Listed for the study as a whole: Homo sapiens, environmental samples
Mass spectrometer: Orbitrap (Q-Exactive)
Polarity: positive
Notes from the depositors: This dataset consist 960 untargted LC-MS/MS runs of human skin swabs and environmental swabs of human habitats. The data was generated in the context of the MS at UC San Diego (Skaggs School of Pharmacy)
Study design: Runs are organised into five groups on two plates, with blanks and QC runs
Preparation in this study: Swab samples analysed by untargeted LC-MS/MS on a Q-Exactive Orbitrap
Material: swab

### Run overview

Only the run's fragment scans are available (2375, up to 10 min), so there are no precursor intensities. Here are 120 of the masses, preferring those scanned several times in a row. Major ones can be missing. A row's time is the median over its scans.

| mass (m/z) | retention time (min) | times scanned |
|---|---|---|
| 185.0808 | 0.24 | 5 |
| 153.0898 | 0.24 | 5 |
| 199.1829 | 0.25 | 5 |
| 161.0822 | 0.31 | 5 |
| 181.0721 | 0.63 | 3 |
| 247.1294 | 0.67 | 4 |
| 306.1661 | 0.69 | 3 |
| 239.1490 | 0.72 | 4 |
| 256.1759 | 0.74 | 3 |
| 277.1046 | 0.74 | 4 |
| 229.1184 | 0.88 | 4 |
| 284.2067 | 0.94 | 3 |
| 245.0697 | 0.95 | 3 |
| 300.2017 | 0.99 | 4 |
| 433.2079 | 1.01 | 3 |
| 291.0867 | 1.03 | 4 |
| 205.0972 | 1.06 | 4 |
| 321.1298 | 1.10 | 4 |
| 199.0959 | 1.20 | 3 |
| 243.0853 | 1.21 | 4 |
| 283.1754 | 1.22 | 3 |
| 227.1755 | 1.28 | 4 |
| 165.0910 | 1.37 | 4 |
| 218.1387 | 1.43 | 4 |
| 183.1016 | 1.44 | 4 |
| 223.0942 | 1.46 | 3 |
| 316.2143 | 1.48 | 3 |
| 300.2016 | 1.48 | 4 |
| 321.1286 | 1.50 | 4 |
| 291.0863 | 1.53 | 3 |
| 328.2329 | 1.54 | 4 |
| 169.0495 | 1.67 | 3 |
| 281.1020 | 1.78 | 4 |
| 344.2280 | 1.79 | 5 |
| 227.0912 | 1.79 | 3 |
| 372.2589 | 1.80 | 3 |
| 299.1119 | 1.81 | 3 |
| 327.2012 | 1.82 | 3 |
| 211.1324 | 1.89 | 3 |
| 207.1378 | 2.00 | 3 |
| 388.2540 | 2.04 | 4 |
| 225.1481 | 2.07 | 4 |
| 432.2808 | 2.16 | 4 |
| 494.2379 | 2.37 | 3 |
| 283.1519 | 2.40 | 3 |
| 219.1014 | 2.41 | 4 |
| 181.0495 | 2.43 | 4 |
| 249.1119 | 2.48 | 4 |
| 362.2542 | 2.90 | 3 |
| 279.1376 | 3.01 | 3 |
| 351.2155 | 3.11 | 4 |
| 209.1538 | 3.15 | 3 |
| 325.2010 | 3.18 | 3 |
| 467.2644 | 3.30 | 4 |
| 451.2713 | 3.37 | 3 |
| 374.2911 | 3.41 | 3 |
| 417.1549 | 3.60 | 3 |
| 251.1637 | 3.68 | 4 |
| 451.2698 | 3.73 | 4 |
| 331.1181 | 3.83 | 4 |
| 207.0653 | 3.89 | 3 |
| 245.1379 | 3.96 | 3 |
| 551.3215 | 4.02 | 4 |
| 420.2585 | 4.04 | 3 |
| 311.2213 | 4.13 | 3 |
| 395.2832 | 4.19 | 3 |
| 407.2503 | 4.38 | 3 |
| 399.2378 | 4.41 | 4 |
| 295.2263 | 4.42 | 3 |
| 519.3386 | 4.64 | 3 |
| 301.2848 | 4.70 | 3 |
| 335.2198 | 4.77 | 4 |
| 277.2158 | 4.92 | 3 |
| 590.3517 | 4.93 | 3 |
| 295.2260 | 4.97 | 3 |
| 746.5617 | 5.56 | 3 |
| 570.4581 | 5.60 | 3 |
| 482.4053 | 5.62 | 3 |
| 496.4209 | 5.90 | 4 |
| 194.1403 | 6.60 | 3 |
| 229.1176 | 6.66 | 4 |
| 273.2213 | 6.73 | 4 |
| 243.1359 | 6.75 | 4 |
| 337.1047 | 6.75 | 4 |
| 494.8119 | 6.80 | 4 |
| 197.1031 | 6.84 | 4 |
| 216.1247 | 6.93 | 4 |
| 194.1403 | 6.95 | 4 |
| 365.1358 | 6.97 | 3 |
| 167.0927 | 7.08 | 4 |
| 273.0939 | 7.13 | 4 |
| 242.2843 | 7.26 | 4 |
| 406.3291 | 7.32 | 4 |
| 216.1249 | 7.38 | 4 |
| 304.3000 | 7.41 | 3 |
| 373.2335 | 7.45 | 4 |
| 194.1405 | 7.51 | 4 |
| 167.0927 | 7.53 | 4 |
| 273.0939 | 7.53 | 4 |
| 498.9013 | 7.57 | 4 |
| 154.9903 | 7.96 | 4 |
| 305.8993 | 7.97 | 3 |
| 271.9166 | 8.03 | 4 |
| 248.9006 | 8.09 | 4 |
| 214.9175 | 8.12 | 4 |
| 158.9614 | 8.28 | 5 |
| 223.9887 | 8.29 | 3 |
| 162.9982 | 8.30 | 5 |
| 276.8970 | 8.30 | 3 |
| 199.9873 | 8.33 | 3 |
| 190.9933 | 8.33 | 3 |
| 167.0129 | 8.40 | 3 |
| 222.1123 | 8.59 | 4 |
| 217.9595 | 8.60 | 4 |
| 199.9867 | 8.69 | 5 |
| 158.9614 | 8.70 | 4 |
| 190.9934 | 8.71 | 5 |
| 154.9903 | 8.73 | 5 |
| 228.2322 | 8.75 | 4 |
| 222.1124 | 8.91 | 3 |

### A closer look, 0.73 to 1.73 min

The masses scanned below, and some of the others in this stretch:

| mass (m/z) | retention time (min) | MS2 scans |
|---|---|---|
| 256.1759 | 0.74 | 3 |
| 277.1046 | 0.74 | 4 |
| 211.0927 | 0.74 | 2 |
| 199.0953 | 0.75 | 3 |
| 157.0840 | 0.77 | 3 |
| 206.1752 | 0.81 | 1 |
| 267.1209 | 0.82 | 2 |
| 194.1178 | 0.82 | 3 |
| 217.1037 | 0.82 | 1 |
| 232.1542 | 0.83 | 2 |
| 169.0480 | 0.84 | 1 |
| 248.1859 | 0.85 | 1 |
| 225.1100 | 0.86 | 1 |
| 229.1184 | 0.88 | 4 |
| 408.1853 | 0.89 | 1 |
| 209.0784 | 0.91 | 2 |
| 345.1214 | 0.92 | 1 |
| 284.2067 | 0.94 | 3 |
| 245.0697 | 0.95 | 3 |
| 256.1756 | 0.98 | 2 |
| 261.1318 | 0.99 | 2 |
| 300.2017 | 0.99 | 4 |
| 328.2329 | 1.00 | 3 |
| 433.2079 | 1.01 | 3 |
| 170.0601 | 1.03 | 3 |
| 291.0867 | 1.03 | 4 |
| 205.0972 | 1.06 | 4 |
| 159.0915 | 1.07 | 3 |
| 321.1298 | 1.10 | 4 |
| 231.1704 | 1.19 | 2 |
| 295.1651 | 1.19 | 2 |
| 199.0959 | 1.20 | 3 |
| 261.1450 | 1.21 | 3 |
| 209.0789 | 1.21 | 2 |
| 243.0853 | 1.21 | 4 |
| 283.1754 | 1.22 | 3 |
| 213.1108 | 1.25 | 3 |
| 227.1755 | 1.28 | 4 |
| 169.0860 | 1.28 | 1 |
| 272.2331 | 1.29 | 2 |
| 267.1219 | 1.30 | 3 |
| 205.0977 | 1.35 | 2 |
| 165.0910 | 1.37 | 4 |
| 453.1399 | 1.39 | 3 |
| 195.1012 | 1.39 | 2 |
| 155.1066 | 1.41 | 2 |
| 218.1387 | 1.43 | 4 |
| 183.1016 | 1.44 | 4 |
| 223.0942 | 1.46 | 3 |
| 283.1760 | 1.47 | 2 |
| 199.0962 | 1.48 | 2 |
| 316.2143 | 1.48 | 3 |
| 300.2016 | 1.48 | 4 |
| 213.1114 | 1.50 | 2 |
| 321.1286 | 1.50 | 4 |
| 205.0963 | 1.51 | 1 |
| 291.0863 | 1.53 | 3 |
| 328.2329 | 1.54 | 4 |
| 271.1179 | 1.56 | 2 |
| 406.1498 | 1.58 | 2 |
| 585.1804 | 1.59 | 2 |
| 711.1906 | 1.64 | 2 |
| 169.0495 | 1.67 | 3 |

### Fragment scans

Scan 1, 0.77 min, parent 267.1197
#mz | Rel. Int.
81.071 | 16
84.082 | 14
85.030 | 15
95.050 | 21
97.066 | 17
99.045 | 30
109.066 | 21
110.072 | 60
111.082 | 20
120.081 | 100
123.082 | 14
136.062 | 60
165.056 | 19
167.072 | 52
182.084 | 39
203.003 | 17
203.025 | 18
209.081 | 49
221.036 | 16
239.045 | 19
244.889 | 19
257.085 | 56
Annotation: Low-mass fragments fit 136.062 C5H6N5+. Possible markers: 136.062 (protonated adenine).

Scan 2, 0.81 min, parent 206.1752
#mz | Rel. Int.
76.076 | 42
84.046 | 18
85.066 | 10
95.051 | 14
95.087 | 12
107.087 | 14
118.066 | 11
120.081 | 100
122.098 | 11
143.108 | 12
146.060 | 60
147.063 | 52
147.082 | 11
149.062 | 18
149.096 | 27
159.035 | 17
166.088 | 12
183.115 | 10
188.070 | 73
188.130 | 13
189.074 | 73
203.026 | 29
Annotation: Best ion formula, uncertain: C10H24NO3+. A better scan would help confirm this. Some main peaks are unassigned, so the spectrum may be mixed.

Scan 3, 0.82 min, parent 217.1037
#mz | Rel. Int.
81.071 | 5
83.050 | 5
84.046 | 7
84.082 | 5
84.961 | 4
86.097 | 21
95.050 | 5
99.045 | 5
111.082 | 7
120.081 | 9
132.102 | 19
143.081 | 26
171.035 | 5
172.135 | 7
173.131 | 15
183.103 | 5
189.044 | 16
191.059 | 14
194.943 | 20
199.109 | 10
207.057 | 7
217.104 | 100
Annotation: Low-mass fragments fit 143.081 C6H11N2O2+.

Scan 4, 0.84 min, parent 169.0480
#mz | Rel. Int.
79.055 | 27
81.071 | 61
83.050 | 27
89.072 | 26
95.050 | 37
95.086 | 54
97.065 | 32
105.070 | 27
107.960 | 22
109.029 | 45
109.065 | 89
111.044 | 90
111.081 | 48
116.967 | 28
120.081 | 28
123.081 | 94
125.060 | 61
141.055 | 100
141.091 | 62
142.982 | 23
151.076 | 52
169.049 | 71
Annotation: Low-mass fragments fit 141.055 C7H9O3+, 125.060 C7H9O2+, 111.044 C6H7O2+, 109.065 C7H9O+, 109.029 C6H5O2+, 97.065 C6H9O+, 95.050 C6H7O+, 89.072 C3H9N2O+, 83.050 C5H7O+.

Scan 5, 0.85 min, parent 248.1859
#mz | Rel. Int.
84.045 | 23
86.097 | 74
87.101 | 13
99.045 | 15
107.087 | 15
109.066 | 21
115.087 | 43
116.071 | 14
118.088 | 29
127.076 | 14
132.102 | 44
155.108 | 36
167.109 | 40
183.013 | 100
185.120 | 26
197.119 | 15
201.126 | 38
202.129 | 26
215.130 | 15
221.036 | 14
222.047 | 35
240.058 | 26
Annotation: Best ion formula, uncertain: C12H26NO4+. A better scan would help confirm this. Some main peaks are unassigned, so the spectrum may be mixed.

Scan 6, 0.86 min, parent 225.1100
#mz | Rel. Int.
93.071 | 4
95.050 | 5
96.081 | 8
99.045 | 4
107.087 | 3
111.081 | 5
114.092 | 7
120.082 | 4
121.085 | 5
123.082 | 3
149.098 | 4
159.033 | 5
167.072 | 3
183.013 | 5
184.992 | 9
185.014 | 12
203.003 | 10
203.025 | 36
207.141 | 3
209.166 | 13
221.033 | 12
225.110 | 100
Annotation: Low-mass fragments fit 114.092 C6H12NO+, 111.081 C7H11O+, 96.081 C6H10N+.

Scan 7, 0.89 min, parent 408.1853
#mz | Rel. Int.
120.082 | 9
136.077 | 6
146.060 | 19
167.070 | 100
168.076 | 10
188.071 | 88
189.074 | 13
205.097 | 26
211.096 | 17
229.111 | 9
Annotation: Ion formula C17H30NO10+; adduct and structure open. A better scan would help confirm this.
Peak formulas, by exact mass: 211.096 C11H15O4+; 188.071 C11H10NO2+; 167.070 C9H11O3+

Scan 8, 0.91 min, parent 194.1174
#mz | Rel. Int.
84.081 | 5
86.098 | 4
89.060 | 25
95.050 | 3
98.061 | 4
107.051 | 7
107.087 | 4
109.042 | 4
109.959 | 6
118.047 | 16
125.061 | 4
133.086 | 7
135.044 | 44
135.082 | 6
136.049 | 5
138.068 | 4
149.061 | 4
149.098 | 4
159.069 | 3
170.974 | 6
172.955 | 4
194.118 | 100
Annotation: Ion C11H16NO2+, likely [M+H]+ of C11H15NO2; structure open.
Peak formulas, by exact mass: 194.118 precursor; 135.044 C8H7O2+ (loss of C3H9N); 84.081 C5H10N+

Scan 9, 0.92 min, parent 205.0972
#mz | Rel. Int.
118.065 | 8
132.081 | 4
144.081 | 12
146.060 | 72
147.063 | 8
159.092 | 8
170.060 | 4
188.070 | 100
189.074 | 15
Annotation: Tryptophan, C11H12N2O2, [M+H]+, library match (level 2). SMILES NC(Cc1c[nH]c2ccccc12)C(=O)O Could also be O=C(O)CNCc1c[nH]c2ccccc12.
Peak formulas, by exact mass: 188.070 C11H10NO2+ (loss of NH3); 170.060 C11H8NO+ (loss of H2O + NH3); 159.092 C10H11N2+ (loss of CH2O2); 146.060 C9H8NO+ (loss of C2H5NO); 144.081 C10H10N+ (loss of CH3NO2); 132.081 C9H10N+ (loss of C2H3NO2); 118.065 C8H8N+ (loss of C3H5NO2)

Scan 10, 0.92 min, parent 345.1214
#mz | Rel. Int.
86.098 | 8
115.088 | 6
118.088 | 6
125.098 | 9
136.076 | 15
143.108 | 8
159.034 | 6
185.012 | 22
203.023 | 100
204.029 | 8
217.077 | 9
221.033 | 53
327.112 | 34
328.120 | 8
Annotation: Mass differences fit H2O to 327.112. Ranked ion formulas (unconfirmed): C14H22N2O6P+ 0.54. Top candidate: [M+H]+ of C14H21N2O6P. Under C14H22N2O6P+: assigned ions: 327.112 C14H20N2O5P+, 221.033 C6H10N2O5P+, 203.023 C6H8N2O4P+, 185.012 C6H6N2O3P+, 136.076 C8H10NO+, 115.088 C5H11N2O+.

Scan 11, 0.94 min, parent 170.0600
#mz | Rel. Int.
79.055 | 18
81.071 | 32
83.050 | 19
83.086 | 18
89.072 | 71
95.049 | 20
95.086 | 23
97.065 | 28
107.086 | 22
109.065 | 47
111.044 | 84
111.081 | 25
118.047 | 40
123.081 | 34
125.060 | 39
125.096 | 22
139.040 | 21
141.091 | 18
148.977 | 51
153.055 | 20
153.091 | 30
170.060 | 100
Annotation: Ion formula C11H8NO+; adduct and structure open. Another ion of the same compound would help confirm this. Some main peaks are unassigned, so the spectrum may be mixed.

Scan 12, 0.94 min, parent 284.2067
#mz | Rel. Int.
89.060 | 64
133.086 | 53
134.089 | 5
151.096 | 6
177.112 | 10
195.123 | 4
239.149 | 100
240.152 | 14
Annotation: Tentatively 3,6,9,12,15-Pentaoxaheptadecan-1-ol, CCOCCOCCOCCOCCOCCO (C12H26O6, [M+NH4]+).
Peak formulas, by exact mass: 239.149 C10H23O6+ (loss of C2H7N); 195.123 C8H19O5+ (loss of C4H11NO); 151.096 C6H15O4+; 133.086 C6H13O3+; 89.060 C4H9O2+
Structure candidates for C12H26O6 [M+NH4]+, most likely first: 3,6,9,12,15-Pentaoxaheptadecan-1-ol, CCOCCOCCOCCOCCOCCO: 0.55; something else: 0.45

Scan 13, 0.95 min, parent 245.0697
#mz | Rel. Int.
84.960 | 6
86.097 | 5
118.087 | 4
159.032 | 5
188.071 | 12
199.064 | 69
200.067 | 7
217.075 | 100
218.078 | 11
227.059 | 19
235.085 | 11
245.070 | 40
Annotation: Likely metal adduct ion.

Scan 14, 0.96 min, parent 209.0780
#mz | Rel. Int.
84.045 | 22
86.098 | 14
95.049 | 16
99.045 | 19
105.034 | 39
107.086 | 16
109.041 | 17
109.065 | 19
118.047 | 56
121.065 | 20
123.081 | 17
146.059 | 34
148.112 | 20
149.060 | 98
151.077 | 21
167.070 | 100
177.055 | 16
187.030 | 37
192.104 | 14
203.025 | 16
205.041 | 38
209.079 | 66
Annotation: Low-mass fragments fit 123.081 C8H11O+, 109.065 C7H9O+, 107.086 C8H11+, 99.045 C5H7O2+, 95.049 C6H7O+.

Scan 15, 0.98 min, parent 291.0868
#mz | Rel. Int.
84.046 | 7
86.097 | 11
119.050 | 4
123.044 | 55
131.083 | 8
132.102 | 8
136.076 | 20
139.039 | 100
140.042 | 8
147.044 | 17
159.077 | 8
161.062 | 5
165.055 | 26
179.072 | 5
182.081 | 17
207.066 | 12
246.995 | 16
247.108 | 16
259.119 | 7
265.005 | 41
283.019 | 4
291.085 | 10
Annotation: Low-mass fragments fit 159.077 C6H11N2O3+, 132.102 C6H14NO2+, 123.044 C7H7O2+, 86.097 C5H12N+.

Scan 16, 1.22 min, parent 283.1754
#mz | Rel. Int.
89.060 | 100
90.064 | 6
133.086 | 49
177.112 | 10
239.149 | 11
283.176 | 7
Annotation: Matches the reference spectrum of Hexaethylene glycol. Formula C12H26O7, ion [M+H]+, structure OCCOCCOCCOCCOCCOCCO. Isomers are not excluded.
Peak formulas, by exact mass: 283.176 precursor; 239.149 C10H23O6+ (loss of C2H4O); 177.112 C8H17O4+ from *CCOCCOCCOCCO; 133.086 C6H13O3+ from *CCOCCOCCO; 89.060 C4H9O2+ from *CCOCCO

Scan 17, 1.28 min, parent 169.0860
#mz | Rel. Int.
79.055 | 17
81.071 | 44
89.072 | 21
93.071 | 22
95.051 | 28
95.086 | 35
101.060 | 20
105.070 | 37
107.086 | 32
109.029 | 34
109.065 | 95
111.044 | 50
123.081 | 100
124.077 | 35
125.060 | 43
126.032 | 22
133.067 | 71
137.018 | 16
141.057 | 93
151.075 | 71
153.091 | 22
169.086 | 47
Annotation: Ion formula C9H13O3+; adduct and structure open.
Peak formulas, by exact mass: 169.086 precursor; 151.075 C9H11O2+ (loss of H2O); 126.032 C6H6O3+•; 125.060 C7H9O2+ (loss of C2H4O); 123.081 C8H11O+ (loss of CH2O2); 111.044 C6H7O2+ (loss of C3H6O); 109.065 C7H9O+ (loss of C2H4O2); 109.029 C6H5O2+ (loss of C3H8O); 107.086 C8H11+ (loss of CH2O3); 105.070 C8H9+ (loss of CH2O2 + H2O); 101.060 C5H9O2+ (loss of C4H4O); 95.086 C7H11+ (loss of C2H2O3); 93.071 C7H9+ (loss of C2H4O3); 81.071 C6H9+ (loss of C3H4O3); 79.055 C6H7+ (loss of C3H6O3)

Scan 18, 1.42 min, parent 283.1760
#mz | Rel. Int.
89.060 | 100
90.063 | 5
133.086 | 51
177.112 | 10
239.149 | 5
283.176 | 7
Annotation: Putatively Hexaethylene glycol (C12H26O7, [M+H]+): C(COCCOCCOCCO)OCCOCCO.
Peak formulas, by exact mass: 283.176 precursor; 239.149 C10H23O6+ (loss of C2H4O); 177.112 C8H17O4+ from *CCOCCOCCOCCO; 133.086 C6H13O3+ from *CCOCCOCCO; 89.060 C4H9O2+ from *CCOCCO

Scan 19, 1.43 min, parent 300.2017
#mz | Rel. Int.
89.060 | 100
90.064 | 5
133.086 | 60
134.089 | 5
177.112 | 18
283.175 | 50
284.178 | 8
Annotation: Elutes with scan 18, and the two masses fit one molecule, C12H26O7, as [M+H]+ there and [M+NH4]+ here. C12H26O7, seen as [M+NH4]+; assigned to Hexaethylene glycol, OCCOCCOCCOCCOCCOCCO.
Peak formulas, by exact mass: 283.175 C12H27O7+ (loss of NH3); 133.086 C6H13O3+ from *CCOCCOCCO; 89.060 C4H9O2+ from *CCOCCO
Structure candidates for C12H26O7 [M+NH4]+, most likely first: Hexaethylene glycol, OCCOCCOCCOCCOCCOCCO: 0.94; something else: 0.06

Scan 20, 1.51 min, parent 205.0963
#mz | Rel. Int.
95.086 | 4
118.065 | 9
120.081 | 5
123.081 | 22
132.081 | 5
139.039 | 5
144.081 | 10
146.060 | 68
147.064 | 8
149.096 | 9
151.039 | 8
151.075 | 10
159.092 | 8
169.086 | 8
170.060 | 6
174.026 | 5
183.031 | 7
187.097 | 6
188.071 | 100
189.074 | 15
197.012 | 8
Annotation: Tentative: Tryptophan (C11H12N2O2, [M+H]+), c1ccc2[nH]cc(CC(N)C(=O)O)c2c1, or a close isomer. Alternative with the same formula: O=C(O)CNCc1c[nH]c2ccccc12.
Peak formulas, by exact mass: 188.071 C11H10NO2+ (loss of NH3); 170.060 C11H8NO+ (loss of H2O + NH3); 159.092 C10H11N2+ (loss of CH2O2); 146.060 C9H8NO+ (loss of C2H5NO); 144.081 C10H10N+ (loss of CH3NO2); 132.081 C9H10N+ (loss of C2H3NO2); 118.065 C8H8N+ (loss of C3H5NO2)

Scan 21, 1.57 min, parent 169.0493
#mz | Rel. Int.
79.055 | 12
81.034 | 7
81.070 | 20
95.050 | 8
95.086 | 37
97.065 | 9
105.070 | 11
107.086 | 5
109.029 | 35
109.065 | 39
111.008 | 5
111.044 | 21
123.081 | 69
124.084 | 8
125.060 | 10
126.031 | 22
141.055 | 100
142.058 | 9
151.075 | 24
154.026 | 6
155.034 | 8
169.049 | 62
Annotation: Ion C8H9O4+, likely [M+H]+ of C8H8O4; structure open.
Peak formulas, by exact mass: 169.049 precursor; 155.034 C7H7O4+ (loss of CH2); 141.055 C7H9O3+ (loss of CO); 126.031 C6H6O3+•; 125.060 C7H9O2+ (loss of CO2); 111.044 C6H7O2+ (loss of C2H2O2); 111.008 C5H3O3+ (loss of C3H6O); 109.029 C6H5O2+ (loss of C2H4O2); 97.065 C6H9O+ (loss of C2O3); 95.050 C6H7O+ (loss of C2H2O3); 81.070 C6H9+ (loss of C2O4); 81.034 C5H5O+ (loss of C3H4O3); 79.055 C6H7+ (loss of C2H2O4)
Structure candidates for C8H8O4 [M+H]+, most likely first: 2,6-Dimethoxyquinone, COC1=CC(=O)C=C(OC)C1=O: 0.18; 2,5-Dimethoxy-1,4-benzoquinone, COC1=CC(=O)C(OC)=CC1=O: 0.14; 4,5-dimethoxycyclohexa-3,5-diene-1,2-dione, COC1=CC(=O)C(=O)C=C1OC: 0.05; 3,5-dimethoxycyclohexa-3,5-diene-1,2-dione, COC1=CC(=O)C(=O)C(OC)=C1: 0.04; something else: 0.59

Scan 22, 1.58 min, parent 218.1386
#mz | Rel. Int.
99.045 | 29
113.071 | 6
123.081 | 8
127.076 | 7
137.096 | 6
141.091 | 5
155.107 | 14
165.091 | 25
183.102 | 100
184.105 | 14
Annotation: Ion C10H20NO4+, likely [M+NH4]+ of C10H16O4; structure open.
Peak formulas, by exact mass: 183.102 C10H15O3+ (loss of H2O + NH3); 165.091 C10H13O2+ (loss of 2 H2O + NH3); 155.107 C9H15O2+ (loss of CH5NO2); 141.091 C8H13O2+ (loss of C2H7NO2); 137.096 C9H13O+; 127.076 C7H11O2+ (loss of C3H9NO2); 123.081 C8H11O+; 99.045 C5H7O2+
Structure candidates for C10H16O4 [M+NH4]+, most likely first: 6,9-dioxo-decanoic acid, CC(=O)CCC(=O)CCCCC(=O)O: 0.18; something else: 0.82

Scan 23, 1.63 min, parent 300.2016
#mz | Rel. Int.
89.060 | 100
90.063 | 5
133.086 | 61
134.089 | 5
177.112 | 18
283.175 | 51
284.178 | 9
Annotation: This mass peaks at the same time as that of scan 18, and the two masses fit one molecule, C12H26O7, as [M+H]+ there and [M+NH4]+ here. C12H26O7, seen as [M+NH4]+; assigned to Hexaethylene glycol, OCCOCCOCCOCCOCCOCCO.
Peak formulas, by exact mass: 283.175 C12H27O7+ (loss of NH3); 133.086 C6H13O3+ from *CCOCCOCCO; 89.060 C4H9O2+ from *CCOCCO
Structure candidates for C12H26O7 [M+NH4]+, most likely first: Hexaethylene glycol, OCCOCCOCCOCCOCCOCCO: 0.94; something else: 0.06

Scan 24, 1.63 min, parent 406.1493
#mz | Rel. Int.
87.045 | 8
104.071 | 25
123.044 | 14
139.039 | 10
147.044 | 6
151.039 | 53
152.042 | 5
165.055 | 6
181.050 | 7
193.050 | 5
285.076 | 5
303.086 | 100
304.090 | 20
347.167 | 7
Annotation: Ion C20H24NO8+, likely [M+H]+ of C20H23NO8; structure open.
Peak formulas, by exact mass: 303.086 C16H15O6+; 285.076 C16H13O5+; 193.050 C10H9O4+; 181.050 C9H9O4+; 165.055 C9H9O3+; 151.039 C8H7O3+; 147.044 C9H7O2+; 139.039 C7H7O3+; 123.044 C7H7O2+; 104.071 C4H10NO2+; 87.045 C4H7O2+
Structure candidates for C20H23NO8 [M+H]+, most likely first: O=C(O)CCCNCc1c(O)cc(O)c2c1OC(c1ccc(O)c(O)c1)C(O)C2 (in silico): 0.20; something else: 0.80

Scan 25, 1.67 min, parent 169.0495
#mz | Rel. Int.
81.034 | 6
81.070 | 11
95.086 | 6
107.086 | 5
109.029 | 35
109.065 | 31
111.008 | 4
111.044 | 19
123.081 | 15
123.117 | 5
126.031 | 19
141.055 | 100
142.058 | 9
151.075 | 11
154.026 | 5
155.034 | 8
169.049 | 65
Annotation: Ion formula C8H9O4+; adduct and structure open.
Peak formulas, by exact mass: 169.049 precursor; 155.034 C7H7O4+ (loss of CH2); 141.055 C7H9O3+ (loss of CO); 126.031 C6H6O3+•; 111.044 C6H7O2+ (loss of C2H2O2); 111.008 C5H3O3+ (loss of C3H6O); 109.029 C6H5O2+ (loss of C2H4O2); 81.070 C6H9+ (loss of C2O4); 81.034 C5H5O+ (loss of C3H4O3)

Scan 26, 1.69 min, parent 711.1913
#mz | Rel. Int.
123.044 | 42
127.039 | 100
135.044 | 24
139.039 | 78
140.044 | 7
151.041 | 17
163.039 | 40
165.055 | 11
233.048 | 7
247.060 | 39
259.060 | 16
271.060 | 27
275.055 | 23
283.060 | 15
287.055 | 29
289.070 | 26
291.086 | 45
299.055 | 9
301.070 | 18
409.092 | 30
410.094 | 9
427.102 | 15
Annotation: Ion C35H35O16+, likely [M+H]+ of C35H34O16; structure open.
Peak formulas, by exact mass: 427.102 C22H19O9+; 409.092 C22H17O8+; 301.070 C16H13O6+; 299.055 C16H11O6+; 291.086 C15H15O6+; 289.070 C15H13O6+; 287.055 C15H11O6+; 283.060 C16H11O5+; 275.055 C14H11O6+; 271.060 C15H11O5+; 259.060 C14H11O5+; 247.060 C13H11O5+; 165.055 C9H9O3+; 163.039 C9H7O3+; 139.039 C7H7O3+; 135.044 C8H7O2+; 127.039 C6H7O3+; 123.044 C7H7O2+
Structure candidates for C35H34O16 [M+H]+, most likely first: Oc1cc(O)c2c(c1)OC(c1ccc(O)c(O)c1)C(OC1OCC(O)C(O)C1O)C2c1c(O)cc(O)c2c1OC(c1ccc(O)c(O)c1)C(O)C2 (in silico): 0.16; Oc1cc(O)c2c(c1)OC(c1ccc(O)c(O)c1)C(O)C2c1c(OC2OCC(O)C(O)C2O)cc(O)c2c1OC(c1ccc(O)c(O)c1)C(O)C2: 0.06; something else: 0.78

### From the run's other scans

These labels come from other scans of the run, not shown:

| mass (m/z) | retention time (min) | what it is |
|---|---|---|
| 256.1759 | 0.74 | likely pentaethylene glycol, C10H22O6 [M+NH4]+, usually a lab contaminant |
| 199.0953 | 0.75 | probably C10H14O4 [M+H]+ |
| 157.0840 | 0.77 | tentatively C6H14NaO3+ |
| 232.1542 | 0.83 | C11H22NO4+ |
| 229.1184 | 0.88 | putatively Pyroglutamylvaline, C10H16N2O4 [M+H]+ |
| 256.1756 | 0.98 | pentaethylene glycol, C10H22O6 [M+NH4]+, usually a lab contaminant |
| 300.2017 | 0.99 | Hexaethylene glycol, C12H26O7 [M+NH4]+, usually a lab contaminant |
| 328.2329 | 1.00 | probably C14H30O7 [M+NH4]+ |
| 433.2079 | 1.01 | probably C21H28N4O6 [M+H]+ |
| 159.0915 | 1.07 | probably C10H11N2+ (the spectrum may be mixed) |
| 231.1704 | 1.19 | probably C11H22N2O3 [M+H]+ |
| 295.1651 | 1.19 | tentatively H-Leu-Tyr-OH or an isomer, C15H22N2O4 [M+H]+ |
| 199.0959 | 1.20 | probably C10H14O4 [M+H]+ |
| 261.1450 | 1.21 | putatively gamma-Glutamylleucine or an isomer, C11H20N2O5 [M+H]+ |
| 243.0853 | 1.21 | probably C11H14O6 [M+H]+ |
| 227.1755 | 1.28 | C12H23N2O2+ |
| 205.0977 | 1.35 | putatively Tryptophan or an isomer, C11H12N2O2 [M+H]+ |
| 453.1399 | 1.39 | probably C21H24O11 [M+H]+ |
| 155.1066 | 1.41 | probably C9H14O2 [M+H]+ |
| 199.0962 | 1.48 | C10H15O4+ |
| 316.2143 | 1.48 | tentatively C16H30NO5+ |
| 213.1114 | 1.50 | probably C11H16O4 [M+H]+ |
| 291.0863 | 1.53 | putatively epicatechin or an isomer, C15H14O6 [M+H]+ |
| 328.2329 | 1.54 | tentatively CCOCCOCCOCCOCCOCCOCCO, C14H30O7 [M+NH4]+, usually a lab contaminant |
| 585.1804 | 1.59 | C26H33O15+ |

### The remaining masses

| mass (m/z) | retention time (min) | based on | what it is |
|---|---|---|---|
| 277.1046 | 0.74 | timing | probably [M+K]+ of the molecule that gives 256.1759 (likely pentaethylene glycol), usually a lab contaminant |
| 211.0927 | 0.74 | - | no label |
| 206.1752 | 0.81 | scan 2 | tentatively C10H24NO3+ (the spectrum may be mixed) |
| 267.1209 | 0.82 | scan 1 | no label |
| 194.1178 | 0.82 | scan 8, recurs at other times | probably C11H15NO2 [M+H]+ (perhaps background, or a peak's tail) |
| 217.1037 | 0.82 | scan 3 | no label |
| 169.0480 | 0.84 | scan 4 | no label |
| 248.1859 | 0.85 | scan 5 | tentatively C12H26NO4+ (the spectrum may be mixed) |
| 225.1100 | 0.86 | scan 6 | no label |
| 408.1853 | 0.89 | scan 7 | probably C17H30NO10+ |
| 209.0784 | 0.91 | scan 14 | no label |
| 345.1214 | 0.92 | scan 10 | no label |
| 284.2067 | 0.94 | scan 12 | tentatively 3,6,9,12,15-Pentaoxaheptadecan-1-ol, C12H26O6 [M+NH4]+, usually a lab contaminant |
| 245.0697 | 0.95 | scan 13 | probably a metal adduct ion |
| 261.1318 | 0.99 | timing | probably [M+Na]+ of the molecule that gives 256.1756 (pentaethylene glycol), usually a lab contaminant |
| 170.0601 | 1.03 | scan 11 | probably C11H8NO+ (the spectrum may be mixed) |
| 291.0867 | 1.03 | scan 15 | no label |
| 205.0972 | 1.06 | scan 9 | putatively Tryptophan or an isomer, C11H12N2O2 [M+H]+ |
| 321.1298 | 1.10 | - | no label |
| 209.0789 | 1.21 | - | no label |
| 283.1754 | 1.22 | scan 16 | putatively Hexaethylene glycol, C12H26O7 [M+H]+, usually a lab contaminant |
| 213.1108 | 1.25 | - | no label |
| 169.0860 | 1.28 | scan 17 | C9H13O3+ |
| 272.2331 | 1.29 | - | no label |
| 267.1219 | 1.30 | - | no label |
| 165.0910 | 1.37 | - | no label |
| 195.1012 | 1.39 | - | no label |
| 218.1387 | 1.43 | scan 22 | probably C10H16O4 [M+NH4]+ |
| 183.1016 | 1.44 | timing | probably [M+H-H2O]+ of the molecule that gives 218.1387 (C10H16O4) |
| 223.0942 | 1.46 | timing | probably [M+Na]+ of the molecule that gives 218.1387 (C10H16O4) |
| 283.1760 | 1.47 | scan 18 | putatively Hexaethylene glycol, C12H26O7 [M+H]+, usually a lab contaminant |
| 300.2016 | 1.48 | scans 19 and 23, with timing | probably [M+NH4]+ of the molecule that gives 283.1760 (putatively Hexaethylene glycol), usually a lab contaminant |
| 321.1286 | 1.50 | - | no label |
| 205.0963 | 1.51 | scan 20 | tentatively Tryptophan or an isomer, C11H12N2O2 [M+H]+ |
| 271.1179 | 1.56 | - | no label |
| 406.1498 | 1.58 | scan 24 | probably C20H23NO8 [M+H]+ |
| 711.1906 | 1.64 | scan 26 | probably C35H34O16 [M+H]+ |
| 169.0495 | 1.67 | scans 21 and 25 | probably C8H8O4 [M+H]+ |

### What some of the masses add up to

- At 0.74 min, 2 masses probably come from one molecule, likely pentaethylene glycol (C10H22O6), usually a lab contaminant: 256.1759 [M+NH4]+ and 277.1046 [M+K]+.
- At 0.98 min, 2 masses probably come from one molecule, pentaethylene glycol (C10H22O6), usually a lab contaminant: 256.1756 [M+NH4]+ and 261.1318 [M+Na]+.
- At 1.43 min, 3 masses probably come from one molecule, C10H16O4: 218.1387 [M+NH4]+, 223.0942 [M+Na]+ and 183.1016 [M+H-H2O]+.
- At 1.47 min, 2 masses probably come from one molecule, putatively Hexaethylene glycol (C12H26O7), usually a lab contaminant: 283.1760 [M+H]+ and 300.2016 [M+NH4]+.